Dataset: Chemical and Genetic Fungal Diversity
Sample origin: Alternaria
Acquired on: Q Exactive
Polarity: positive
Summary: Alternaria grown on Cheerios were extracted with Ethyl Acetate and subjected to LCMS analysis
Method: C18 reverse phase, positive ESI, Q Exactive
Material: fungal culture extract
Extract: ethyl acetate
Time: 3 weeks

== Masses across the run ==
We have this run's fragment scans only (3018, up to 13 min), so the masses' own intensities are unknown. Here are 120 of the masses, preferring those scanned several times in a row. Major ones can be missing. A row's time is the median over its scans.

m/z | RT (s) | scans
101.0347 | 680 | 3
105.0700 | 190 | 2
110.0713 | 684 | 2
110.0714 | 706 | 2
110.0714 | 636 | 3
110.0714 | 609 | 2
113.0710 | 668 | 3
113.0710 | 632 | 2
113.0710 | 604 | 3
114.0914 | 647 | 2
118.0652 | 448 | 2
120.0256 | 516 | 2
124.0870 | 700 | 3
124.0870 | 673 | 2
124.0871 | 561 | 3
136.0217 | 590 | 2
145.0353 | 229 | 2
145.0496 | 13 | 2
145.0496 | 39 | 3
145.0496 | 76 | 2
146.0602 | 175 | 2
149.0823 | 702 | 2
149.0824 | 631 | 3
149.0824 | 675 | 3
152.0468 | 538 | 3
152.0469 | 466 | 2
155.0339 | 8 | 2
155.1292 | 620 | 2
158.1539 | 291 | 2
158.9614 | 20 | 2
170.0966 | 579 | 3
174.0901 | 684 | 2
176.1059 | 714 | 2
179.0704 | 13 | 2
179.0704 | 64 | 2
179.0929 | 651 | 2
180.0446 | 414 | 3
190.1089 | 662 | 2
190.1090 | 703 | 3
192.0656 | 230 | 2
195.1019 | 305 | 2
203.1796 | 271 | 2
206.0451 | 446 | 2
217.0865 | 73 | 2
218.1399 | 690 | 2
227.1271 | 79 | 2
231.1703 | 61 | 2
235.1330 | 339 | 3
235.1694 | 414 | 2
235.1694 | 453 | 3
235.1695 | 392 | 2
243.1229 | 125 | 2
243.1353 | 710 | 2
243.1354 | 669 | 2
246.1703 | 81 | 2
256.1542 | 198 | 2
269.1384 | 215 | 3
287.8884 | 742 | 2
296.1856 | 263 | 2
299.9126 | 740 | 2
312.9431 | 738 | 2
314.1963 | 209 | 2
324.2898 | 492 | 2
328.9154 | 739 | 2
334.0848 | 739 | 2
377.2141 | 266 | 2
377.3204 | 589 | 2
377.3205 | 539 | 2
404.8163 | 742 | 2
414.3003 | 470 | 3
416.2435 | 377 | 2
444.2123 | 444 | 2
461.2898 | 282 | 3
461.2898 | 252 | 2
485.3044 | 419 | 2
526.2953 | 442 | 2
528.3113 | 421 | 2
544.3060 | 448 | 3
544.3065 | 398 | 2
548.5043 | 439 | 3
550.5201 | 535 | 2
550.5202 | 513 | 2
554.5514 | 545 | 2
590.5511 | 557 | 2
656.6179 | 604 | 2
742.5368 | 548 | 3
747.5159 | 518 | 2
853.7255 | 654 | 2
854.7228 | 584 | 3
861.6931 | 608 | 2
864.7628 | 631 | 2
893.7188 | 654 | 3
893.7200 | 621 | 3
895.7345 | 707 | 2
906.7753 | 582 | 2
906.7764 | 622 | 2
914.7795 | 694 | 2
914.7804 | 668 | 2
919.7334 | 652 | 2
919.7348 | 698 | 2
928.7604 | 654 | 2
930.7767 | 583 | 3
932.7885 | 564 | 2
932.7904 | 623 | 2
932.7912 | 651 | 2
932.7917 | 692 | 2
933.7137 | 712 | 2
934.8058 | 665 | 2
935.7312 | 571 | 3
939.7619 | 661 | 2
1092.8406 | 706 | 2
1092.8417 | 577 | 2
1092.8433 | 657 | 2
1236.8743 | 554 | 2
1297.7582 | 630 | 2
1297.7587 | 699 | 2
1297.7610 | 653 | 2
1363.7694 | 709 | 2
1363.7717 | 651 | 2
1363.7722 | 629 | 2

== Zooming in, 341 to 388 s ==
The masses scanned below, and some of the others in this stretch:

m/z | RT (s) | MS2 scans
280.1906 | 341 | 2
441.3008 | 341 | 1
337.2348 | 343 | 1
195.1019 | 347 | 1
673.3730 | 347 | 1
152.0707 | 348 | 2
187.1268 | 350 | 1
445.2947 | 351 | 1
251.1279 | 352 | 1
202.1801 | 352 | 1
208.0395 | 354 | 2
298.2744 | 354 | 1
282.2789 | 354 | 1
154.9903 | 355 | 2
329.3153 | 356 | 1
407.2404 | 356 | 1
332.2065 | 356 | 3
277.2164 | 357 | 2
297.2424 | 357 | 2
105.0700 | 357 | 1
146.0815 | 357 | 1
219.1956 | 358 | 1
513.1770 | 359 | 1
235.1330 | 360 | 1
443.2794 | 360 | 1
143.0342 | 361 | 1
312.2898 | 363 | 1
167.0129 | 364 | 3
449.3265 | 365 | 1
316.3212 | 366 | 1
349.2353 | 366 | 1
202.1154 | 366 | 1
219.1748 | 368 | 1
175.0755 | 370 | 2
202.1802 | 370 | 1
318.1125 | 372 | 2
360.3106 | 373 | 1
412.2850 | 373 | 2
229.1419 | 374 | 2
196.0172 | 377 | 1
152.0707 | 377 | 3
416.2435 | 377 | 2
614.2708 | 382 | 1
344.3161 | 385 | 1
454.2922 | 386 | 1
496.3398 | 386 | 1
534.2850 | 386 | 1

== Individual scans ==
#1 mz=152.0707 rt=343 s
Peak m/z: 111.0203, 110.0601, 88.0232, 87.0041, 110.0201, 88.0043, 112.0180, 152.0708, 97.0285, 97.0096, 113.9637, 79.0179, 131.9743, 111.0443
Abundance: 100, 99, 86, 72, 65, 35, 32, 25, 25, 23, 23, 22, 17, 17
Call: Likely formula C8H9NO2 ([M+H]+, ion C8H10NO2+). Much of the strong signal is not assigned to this ion.

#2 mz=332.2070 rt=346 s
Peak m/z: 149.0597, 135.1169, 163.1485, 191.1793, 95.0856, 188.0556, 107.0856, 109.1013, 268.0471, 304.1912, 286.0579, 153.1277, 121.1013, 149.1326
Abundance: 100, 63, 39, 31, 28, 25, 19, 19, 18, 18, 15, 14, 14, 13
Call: Tentative composition C16H30NO6+. This spectrum alone may not be enough to confirm it. (p = 0.57).
Annotated peaks:
95.0856 C7H11+
107.0856 C8H11+
109.1013 C8H13+
121.1013 C9H13+
135.1169 C10H15+
149.0597 C9H9O2+
149.1326 C11H17+
153.1277 C10H17O+
163.1485 C12H19+
188.0556 C7H10NO5+
191.1793 C14H23+

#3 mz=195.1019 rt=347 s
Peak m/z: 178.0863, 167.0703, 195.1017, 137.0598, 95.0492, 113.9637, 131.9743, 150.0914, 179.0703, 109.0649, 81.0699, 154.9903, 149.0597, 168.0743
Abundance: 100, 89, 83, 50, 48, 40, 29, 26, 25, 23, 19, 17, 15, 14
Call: Tentative composition C11H15O3+. (p = 0.82).
Annotated peaks:
81.0699 C6H9+
95.0492 C6H7O+
109.0649 C7H9O+ (loss of C4H6O2)
137.0598 C8H9O2+ (loss of C3H6O)
149.0597 C9H9O2+ (loss of C2H6O)
167.0703 C9H11O3+ (loss of C2H4)
179.0703 C10H11O3+ (loss of CH4)
195.1017 C11H15O3+ (precursor)

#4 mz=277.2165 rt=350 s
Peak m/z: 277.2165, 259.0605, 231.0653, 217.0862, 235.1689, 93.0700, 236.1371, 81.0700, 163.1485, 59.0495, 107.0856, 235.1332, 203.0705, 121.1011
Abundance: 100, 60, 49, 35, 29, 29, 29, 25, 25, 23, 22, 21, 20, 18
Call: Composition C18H29O2+; not identified further. (p = 1.00).
Annotated peaks:
59.0495 C3H7O+
81.0700 C6H9+
93.0700 C7H9+
107.0856 C8H11+
121.1011 C9H13+
163.1485 C12H19+
235.1689 C15H23O2+ (loss of C3H6)
277.2165 C18H29O2+ (precursor)

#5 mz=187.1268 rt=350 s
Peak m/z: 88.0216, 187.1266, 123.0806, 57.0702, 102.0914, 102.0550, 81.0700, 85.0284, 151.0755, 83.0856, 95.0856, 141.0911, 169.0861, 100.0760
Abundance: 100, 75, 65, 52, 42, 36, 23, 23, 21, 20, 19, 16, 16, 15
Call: Tentative composition C9H19N2S+. This spectrum alone may not be enough to confirm it.

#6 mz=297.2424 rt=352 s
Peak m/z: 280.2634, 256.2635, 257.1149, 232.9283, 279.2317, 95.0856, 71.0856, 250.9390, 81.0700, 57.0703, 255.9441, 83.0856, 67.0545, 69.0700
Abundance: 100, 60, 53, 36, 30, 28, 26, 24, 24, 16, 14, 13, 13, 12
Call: Composition C18H33O3+; not identified further. Much of the strong signal is not assigned to this ion.

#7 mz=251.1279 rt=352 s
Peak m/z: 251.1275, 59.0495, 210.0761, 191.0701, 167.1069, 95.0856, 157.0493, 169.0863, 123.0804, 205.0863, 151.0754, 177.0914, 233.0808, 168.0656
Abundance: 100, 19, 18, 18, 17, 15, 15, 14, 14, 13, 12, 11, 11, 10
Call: Likely formula C14H18O4 ([M+H]+, ion C14H19O4+). (p = 0.85).
Annotated peaks:
59.0495 C3H7O+
95.0856 C7H11+
123.0804 C8H11O+
151.0754 C9H11O2+
157.0493 C7H9O4+ (loss of C7H10)
167.1069 C10H15O2+ (loss of C4H4O2)
169.0863 C9H13O3+ (loss of C5H6O)
177.0914 C11H13O2+ (loss of C3H6O2)
191.0701 C11H11O3+ (loss of C3H8O)
205.0863 C12H13O3+ (loss of C2H6O)
251.1275 C14H19O4+ (precursor)

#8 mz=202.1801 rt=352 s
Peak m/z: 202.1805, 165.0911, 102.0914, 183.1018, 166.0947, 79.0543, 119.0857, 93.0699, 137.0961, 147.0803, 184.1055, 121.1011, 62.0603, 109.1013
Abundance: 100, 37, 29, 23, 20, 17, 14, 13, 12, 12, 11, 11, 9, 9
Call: Tentative composition C11H24NO2+.

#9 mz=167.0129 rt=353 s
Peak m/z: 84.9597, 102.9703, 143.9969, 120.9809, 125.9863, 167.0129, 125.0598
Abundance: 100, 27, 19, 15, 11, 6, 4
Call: Reads as inorganic or metal-containing ion. (p = 0.80)

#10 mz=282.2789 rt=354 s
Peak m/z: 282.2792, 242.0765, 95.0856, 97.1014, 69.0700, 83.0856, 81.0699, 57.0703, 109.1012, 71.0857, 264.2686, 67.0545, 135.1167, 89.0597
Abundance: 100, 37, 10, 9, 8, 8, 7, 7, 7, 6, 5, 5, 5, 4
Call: Composition C18H36NO+; not identified further. (p = 0.99). Class: Fatty Acyls.
Annotated peaks:
57.0703 C4H9+
67.0545 C5H7+
69.0700 C5H9+
71.0857 C5H11+
81.0699 C6H9+
83.0856 C6H11+
95.0856 C7H11+
97.1014 C7H13+
109.1012 C8H13+
135.1167 C10H15+
264.2686 C18H34N+ (loss of H2O)
282.2792 C18H36NO+ (precursor)

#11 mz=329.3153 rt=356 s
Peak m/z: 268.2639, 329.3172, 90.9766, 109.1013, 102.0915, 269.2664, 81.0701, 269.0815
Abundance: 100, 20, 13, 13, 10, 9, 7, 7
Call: [M+H]+ of C19H40N2O2; a weak lead is N,N-dimethyl-3-(tetradecanoylamino)propan-1-amine oxide, CCCCCCCCCCCCCC(=O)NCCC[N+](C)(C)[O-] or something close to it. (p = 0.69). Class: Fatty Acyls.
Annotated peaks:
81.0701 C6H9+
102.0915 C5H12NO+
109.1013 C8H13+
268.2639 C17H34NO+ (loss of C2H7NO)
329.3172 C19H41N2O2+ (precursor)

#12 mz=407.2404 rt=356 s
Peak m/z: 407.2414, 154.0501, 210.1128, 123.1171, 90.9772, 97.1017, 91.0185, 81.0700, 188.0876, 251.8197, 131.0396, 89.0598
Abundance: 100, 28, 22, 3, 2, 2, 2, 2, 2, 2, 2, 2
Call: Composition C21H36NaO6+; not identified further. This scan alone may not settle the call.

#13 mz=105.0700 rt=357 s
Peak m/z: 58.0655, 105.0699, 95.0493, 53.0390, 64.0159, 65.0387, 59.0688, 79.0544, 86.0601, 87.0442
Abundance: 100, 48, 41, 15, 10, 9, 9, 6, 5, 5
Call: Composition C8H9+; not identified further.

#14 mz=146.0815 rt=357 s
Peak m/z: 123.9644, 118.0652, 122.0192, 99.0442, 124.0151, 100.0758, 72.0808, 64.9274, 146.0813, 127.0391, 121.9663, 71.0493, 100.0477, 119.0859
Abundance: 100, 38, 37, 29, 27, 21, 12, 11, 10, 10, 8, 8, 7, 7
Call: Tentative composition C6H12NO3+. May be an in-source fragment. Much of the strong signal is not assigned to this ion.

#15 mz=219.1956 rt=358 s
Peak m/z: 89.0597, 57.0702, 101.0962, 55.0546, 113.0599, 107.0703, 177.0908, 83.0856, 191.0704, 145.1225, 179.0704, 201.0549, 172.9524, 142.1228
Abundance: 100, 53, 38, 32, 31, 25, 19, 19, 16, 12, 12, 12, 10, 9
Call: Likely formula C12H26O3 ([M+H]+, ion C12H27O3+). (p = 0.94). Class: Organooxygen compounds.
Annotated peaks:
55.0546 C4H7+
57.0702 C4H9+
83.0856 C6H11+
101.0962 C6H13O+
107.0703 C4H11O3+
145.1225 C8H17O2+ (loss of C4H10O)
Candidates for C12H26O3 [M+H]+, with the chance of each:
1-[2-(2-butoxyethoxy)ethoxy]butane, CCCCOCCOCCOCCCC: 0.48
something else: 0.52

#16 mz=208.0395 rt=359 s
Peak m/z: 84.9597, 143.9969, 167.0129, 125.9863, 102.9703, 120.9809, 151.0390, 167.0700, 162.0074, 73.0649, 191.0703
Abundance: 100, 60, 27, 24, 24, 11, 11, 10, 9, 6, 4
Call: Reads as inorganic or metal-containing ion. This scan alone may not settle the call. (p = 0.78)

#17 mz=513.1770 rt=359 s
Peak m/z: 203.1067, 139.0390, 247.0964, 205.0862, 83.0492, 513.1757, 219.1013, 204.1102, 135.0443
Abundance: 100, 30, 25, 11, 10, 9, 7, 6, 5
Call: Tentative composition C27H29O10+. (p = 0.51).
Annotated peaks:
83.0492 C5H7O+
135.0443 C8H7O2+
139.0390 C7H7O3+
203.1067 C13H15O2+
205.0862 C12H13O3+
219.1013 C13H15O3+
247.0964 C14H15O4+
513.1757 C27H29O10+ (precursor)

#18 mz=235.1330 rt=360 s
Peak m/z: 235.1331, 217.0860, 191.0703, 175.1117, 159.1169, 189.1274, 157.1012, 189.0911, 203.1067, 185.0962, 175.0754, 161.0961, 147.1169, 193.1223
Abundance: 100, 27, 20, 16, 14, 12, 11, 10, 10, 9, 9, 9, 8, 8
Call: Likely formula C14H18O3 ([M+H]+, ion C14H19O3+). (p = 0.89). Class: Pyrans.
Annotated peaks:
147.1169 C11H15+ (loss of C3H4O3)
157.1012 C12H13+ (loss of C2H6O3)
159.1169 C12H15+ (loss of C2H4O3)
161.0961 C11H13O+ (loss of C3H6O2)
175.0754 C11H11O2+ (loss of C3H8O)
175.1117 C12H15O+ (loss of C2H4O2)
185.0962 C13H13O+
189.0911 C12H13O2+ (loss of C2H6O)
189.1274 C13H17O+ (loss of CH2O2)
191.0703 C11H11O3+ (loss of C3H8)
193.1223 C12H17O2+ (loss of C2H2O)
203.1067 C13H15O2+ (loss of CH4O)
235.1331 C14H19O3+ (precursor)
Candidates for C14H18O3 [M+H]+, with the chance of each:
Phomenin B, CC=C(C)C=C(C)c1cc(OC)c(C)c(=O)o1: 0.28
CC=C(C)C=C(C)c1oc(=O)cc(OC)c1C: 0.14
CCC=C(C)C=Cc1cc(OC)c(C)c(=O)o1: 0.04
something else: 0.54

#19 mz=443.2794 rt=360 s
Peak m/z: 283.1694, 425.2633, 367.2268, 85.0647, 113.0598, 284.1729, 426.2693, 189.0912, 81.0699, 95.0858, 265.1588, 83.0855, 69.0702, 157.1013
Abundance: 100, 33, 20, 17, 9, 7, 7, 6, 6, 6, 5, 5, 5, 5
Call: Likely formula C27H38O5 ([M+H]+, ion C27H39O5+). (p = 0.87).
Annotated peaks:
69.0702 C5H9+
81.0699 C6H9+
83.0855 C6H11+
85.0647 C5H9O+
95.0858 C7H11+
113.0598 C6H9O2+
157.1013 C12H13+
189.0912 C12H13O2+
265.1588 C19H21O+
283.1694 C19H23O2+
367.2268 C24H31O3+ (loss of C3H8O2)

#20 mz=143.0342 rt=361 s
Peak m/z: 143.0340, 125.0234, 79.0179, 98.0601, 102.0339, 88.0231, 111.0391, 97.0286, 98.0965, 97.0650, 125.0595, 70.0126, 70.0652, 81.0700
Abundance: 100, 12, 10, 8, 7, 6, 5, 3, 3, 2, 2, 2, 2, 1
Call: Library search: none. No formula scored well. Mass differences fit H2O to 125.0234, CH2O2 to 97.0286, CH2O2 + H2O to 79.0179. Low-mass fragments fit 125.0234 C6H5O3+, 97.0286 C5H5O2+, 79.0179 C5H3O+.

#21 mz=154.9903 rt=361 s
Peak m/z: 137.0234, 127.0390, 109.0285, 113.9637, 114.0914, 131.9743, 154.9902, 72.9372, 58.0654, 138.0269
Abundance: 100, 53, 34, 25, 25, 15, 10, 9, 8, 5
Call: Likely iron adduct ion: FeC4H7N2O+. This scan alone may not settle the call. (p = 0.91)

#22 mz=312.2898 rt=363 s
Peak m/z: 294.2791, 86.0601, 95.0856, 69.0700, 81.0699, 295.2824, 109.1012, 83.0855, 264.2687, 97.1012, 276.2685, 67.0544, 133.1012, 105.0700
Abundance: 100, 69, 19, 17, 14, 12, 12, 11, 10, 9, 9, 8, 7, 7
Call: A weak lead: SPB 19:2;O2, C19H37NO2, [M+H]+. (p = 0.88).
Annotated peaks:
67.0544 C5H7+
69.0700 C5H9+
81.0699 C6H9+
83.0855 C6H11+
86.0601 C4H8NO+
95.0856 C7H11+
97.1012 C7H13+
105.0700 C8H9+
109.1012 C8H13+
133.1012 C10H13+
264.2687 C18H34N+ (loss of CH4O2)
276.2685 C19H34N+ (loss of 2 H2O)
294.2791 C19H36NO+ (loss of H2O)

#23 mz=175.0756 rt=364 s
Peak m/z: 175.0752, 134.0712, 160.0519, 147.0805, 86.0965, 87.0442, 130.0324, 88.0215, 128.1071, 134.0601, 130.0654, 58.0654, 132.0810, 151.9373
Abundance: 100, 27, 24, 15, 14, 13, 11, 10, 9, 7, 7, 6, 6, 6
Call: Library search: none. No formula scored well. Mass differences fit CO to 147.0805. Low-mass fragments fit 134.0712 C7H8N3+, 130.0654 C9H8N+, 128.1071 C7H14NO+, 86.0965 C5H12N+, 58.0654 C3H8N+. Possible markers: 130.0654 (indole methylene), 86.0965 (leucine or isoleucine immonium).

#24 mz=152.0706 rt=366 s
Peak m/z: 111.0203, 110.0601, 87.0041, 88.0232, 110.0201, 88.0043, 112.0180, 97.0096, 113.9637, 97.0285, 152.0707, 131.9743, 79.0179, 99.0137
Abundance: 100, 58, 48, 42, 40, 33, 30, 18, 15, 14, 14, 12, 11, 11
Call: Likely formula C8H9NO2 ([M+H]+, ion C8H10NO2+). Much of the strong signal is not assigned to this ion.

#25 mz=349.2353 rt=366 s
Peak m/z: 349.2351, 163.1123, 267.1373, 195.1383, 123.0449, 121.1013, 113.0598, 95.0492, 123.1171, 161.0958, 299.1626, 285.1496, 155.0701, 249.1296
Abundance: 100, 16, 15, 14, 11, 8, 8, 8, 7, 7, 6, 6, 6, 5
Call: Tentative composition C19H34NaO4+. This ion alone may not settle the call. (p = 0.80).
Annotated peaks:
95.0492 C6H7O+
113.0598 C6H9O2+
121.1013 C9H13+
123.0449 C7H7O2+
123.1171 C9H15+
155.0701 C8H11O3+
161.0958 C11H13O+
163.1123 C11H15O+
195.1383 C12H19O2+
349.2351 C19H34NaO4+ (precursor)

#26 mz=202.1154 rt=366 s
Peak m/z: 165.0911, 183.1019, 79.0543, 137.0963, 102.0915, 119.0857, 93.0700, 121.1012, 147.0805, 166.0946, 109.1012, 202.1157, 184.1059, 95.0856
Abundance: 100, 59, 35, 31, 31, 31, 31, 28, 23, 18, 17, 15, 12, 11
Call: Likely formula C10H16O4 ([M+H]+, ion C10H17O4+). What was isolated is the M+1 isotope of that ion. (p = 0.86)

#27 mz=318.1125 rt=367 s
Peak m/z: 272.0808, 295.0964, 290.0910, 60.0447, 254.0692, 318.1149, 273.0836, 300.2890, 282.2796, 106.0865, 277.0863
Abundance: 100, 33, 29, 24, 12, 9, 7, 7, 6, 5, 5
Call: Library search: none. No formula scored well. Low-mass fragments fit 106.0865 C4H12NO2+, 60.0447 C2H6NO+.

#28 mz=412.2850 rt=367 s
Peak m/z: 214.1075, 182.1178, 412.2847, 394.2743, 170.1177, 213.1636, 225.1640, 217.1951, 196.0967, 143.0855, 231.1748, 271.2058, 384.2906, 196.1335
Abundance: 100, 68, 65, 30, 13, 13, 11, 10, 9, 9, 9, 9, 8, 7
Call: Composition C26H38NO3+; not identified further. (p = 0.99). Class: Prenol lipids.
Annotated peaks:
143.0855 C11H11+
170.1177 C9H16NO2+
182.1178 C10H16NO2+
196.0967 C10H14NO3+
196.1335 C11H18NO2+
213.1636 C16H21+
217.1951 C16H25+
225.1640 C17H21+
231.1748 C16H23O+
271.2058 C19H27O+
384.2906 C25H38NO2+ (loss of CO)
394.2743 C26H36NO2+ (loss of H2O)
412.2847 C26H38NO3+ (precursor)

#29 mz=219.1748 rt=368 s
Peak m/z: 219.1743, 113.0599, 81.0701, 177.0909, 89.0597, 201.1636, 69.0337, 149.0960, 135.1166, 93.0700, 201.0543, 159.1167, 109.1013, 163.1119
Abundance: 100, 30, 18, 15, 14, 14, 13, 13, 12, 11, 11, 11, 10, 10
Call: Composition C15H23O+; not identified further. (p = 0.98).
Annotated peaks:
69.0337 C4H5O+
81.0701 C6H9+
93.0700 C7H9+
109.1013 C8H13+
135.1166 C10H15+ (loss of C5H8O)
149.0960 C10H13O+ (loss of C5H10)
159.1167 C12H15+ (loss of C3H8O)
163.1119 C11H15O+ (loss of C4H8)
201.1636 C15H21+ (loss of H2O)
219.1743 C15H23O+ (precursor)
Candidates for C15H22O [M+H]+, with the chance of each:
Nootkatone, C=C(C)C1CCC2=CC(=O)CC(C)C2(C)C1: 0.26
C=C(C)C1CC2(C)C(=CCCC2C)CC1=O: 0.06
something else: 0.68

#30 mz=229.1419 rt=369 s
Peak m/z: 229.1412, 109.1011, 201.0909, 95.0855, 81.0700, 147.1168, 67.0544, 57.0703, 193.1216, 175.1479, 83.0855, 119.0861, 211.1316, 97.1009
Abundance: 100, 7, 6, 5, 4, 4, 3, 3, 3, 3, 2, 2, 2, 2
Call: Tentative composition C10H22NaO4+. This spectrum alone may not be enough to confirm it. (p = 0.53).
Annotated peaks:
57.0703 C4H9+
67.0544 C5H7+
81.0700 C6H9+
83.0855 C6H11+
95.0855 C7H11+
97.1009 C7H13+
109.1011 C8H13+
119.0861 C9H11+
229.1412 C10H22NaO4+ (precursor)

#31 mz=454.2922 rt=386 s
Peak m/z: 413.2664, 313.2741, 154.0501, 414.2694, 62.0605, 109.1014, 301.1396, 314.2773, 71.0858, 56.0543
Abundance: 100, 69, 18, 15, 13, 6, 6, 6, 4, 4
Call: Composition C21H45NO7P+; not identified further. (p = 0.99). Class: Glycerophospholipids.
Annotated peaks:
62.0605 C2H8NO+
71.0858 C5H11+
109.1014 C8H13+
154.0501 C7H8NO3+
313.2741 C19H37O3+
413.2664 C19H42O7P+ (loss of C2H3N)

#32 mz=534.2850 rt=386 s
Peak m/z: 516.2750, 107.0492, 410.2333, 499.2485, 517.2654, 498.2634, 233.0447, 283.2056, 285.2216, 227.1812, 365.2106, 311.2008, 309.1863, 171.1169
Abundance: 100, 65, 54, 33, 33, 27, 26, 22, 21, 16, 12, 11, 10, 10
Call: Likely formula C32H39NO6 ([M+H]+, ion C32H40NO6+). (p = 0.93).
Annotated peaks:
107.0492 C7H7O+
171.1169 C13H15+
233.0447 C12H9O5+
283.2056 C20H27O+
285.2216 C20H29O+
311.2008 C21H27O2+
365.2106 C24H29O3+
410.2333 C25H32NO4+
498.2634 C32H36NO4+ (loss of 2 H2O)
499.2485 C32H35O5+ (loss of H2O + NH3)
516.2750 C32H38NO5+ (loss of H2O)

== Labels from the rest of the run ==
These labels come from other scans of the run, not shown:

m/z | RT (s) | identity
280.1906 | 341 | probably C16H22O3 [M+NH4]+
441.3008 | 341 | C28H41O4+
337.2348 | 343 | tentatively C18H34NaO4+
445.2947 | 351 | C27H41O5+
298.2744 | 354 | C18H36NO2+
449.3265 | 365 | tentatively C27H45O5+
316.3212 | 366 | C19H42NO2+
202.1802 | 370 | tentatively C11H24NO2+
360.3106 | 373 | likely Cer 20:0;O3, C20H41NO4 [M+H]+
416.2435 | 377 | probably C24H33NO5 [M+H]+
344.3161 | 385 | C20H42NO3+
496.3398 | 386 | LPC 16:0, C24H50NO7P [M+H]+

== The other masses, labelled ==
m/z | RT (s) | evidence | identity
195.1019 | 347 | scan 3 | tentatively C11H15O3+
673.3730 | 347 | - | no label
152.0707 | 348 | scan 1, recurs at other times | probably C8H9NO2 [M+H]+ (the spectrum may be mixed) (perhaps background, or a peak's tail)
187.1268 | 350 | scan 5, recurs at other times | tentatively C9H19N2S+ (perhaps background, or a peak's tail)
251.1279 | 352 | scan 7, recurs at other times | probably C14H18O4 [M+H]+ (perhaps background, or a peak's tail)
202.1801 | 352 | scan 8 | tentatively C11H24NO2+
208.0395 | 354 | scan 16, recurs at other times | probably an inorganic or metal-containing ion (perhaps background, or a peak's tail)
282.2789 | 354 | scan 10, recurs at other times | C18H36NO+ (perhaps background, or a peak's tail)
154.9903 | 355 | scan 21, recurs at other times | probably an iron adduct ion (perhaps background, or a peak's tail)
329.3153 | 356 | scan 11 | tentatively N,N-dimethyl-3-(tetradecanoylamino)propan-1-amine oxide or an isomer, C19H40N2O2 [M+H]+, usually a lab contaminant
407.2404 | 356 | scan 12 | probably C21H36NaO6+
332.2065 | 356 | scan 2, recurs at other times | tentatively C16H30NO6+ (perhaps background, or a peak's tail)
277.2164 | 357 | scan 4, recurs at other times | C18H29O2+ (perhaps background, or a peak's tail)
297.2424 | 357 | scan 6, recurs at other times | probably C18H33O3+ (the spectrum may be mixed) (perhaps background, or a peak's tail)
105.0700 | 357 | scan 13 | probably C8H9+
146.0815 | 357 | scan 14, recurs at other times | tentatively C6H12NO3+ (the spectrum may be mixed) (perhaps background, or a peak's tail)
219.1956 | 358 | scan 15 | probably C12H26O3 [M+H]+
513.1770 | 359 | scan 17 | tentatively C27H29O10+
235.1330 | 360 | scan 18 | probably C14H18O3 [M+H]+
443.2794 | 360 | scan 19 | probably C27H38O5 [M+H]+
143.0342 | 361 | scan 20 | no label
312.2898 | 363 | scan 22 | tentatively SPB 19:2;O2, C19H37NO2 [M+H]+
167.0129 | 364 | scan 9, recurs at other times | probably an inorganic or metal-containing ion (perhaps background, or a peak's tail)
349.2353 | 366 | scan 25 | tentatively C19H34NaO4+
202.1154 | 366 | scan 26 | perhaps an isotope peak of C10H17O4+
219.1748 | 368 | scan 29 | C15H23O+
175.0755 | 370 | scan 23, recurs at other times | no label (perhaps background, or a peak's tail)
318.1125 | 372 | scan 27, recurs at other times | no label (perhaps background, or a peak's tail)
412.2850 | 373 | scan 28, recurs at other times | C26H38NO3+ (perhaps background, or a peak's tail)
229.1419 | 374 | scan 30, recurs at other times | tentatively C10H22NaO4+ (perhaps background, or a peak's tail)
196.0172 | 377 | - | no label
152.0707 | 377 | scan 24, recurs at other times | probably C8H9NO2 [M+H]+ (the spectrum may be mixed) (perhaps background, or a peak's tail)
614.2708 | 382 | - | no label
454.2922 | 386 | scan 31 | C21H45NO7P+
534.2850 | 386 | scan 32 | probably C32H39NO6 [M+H]+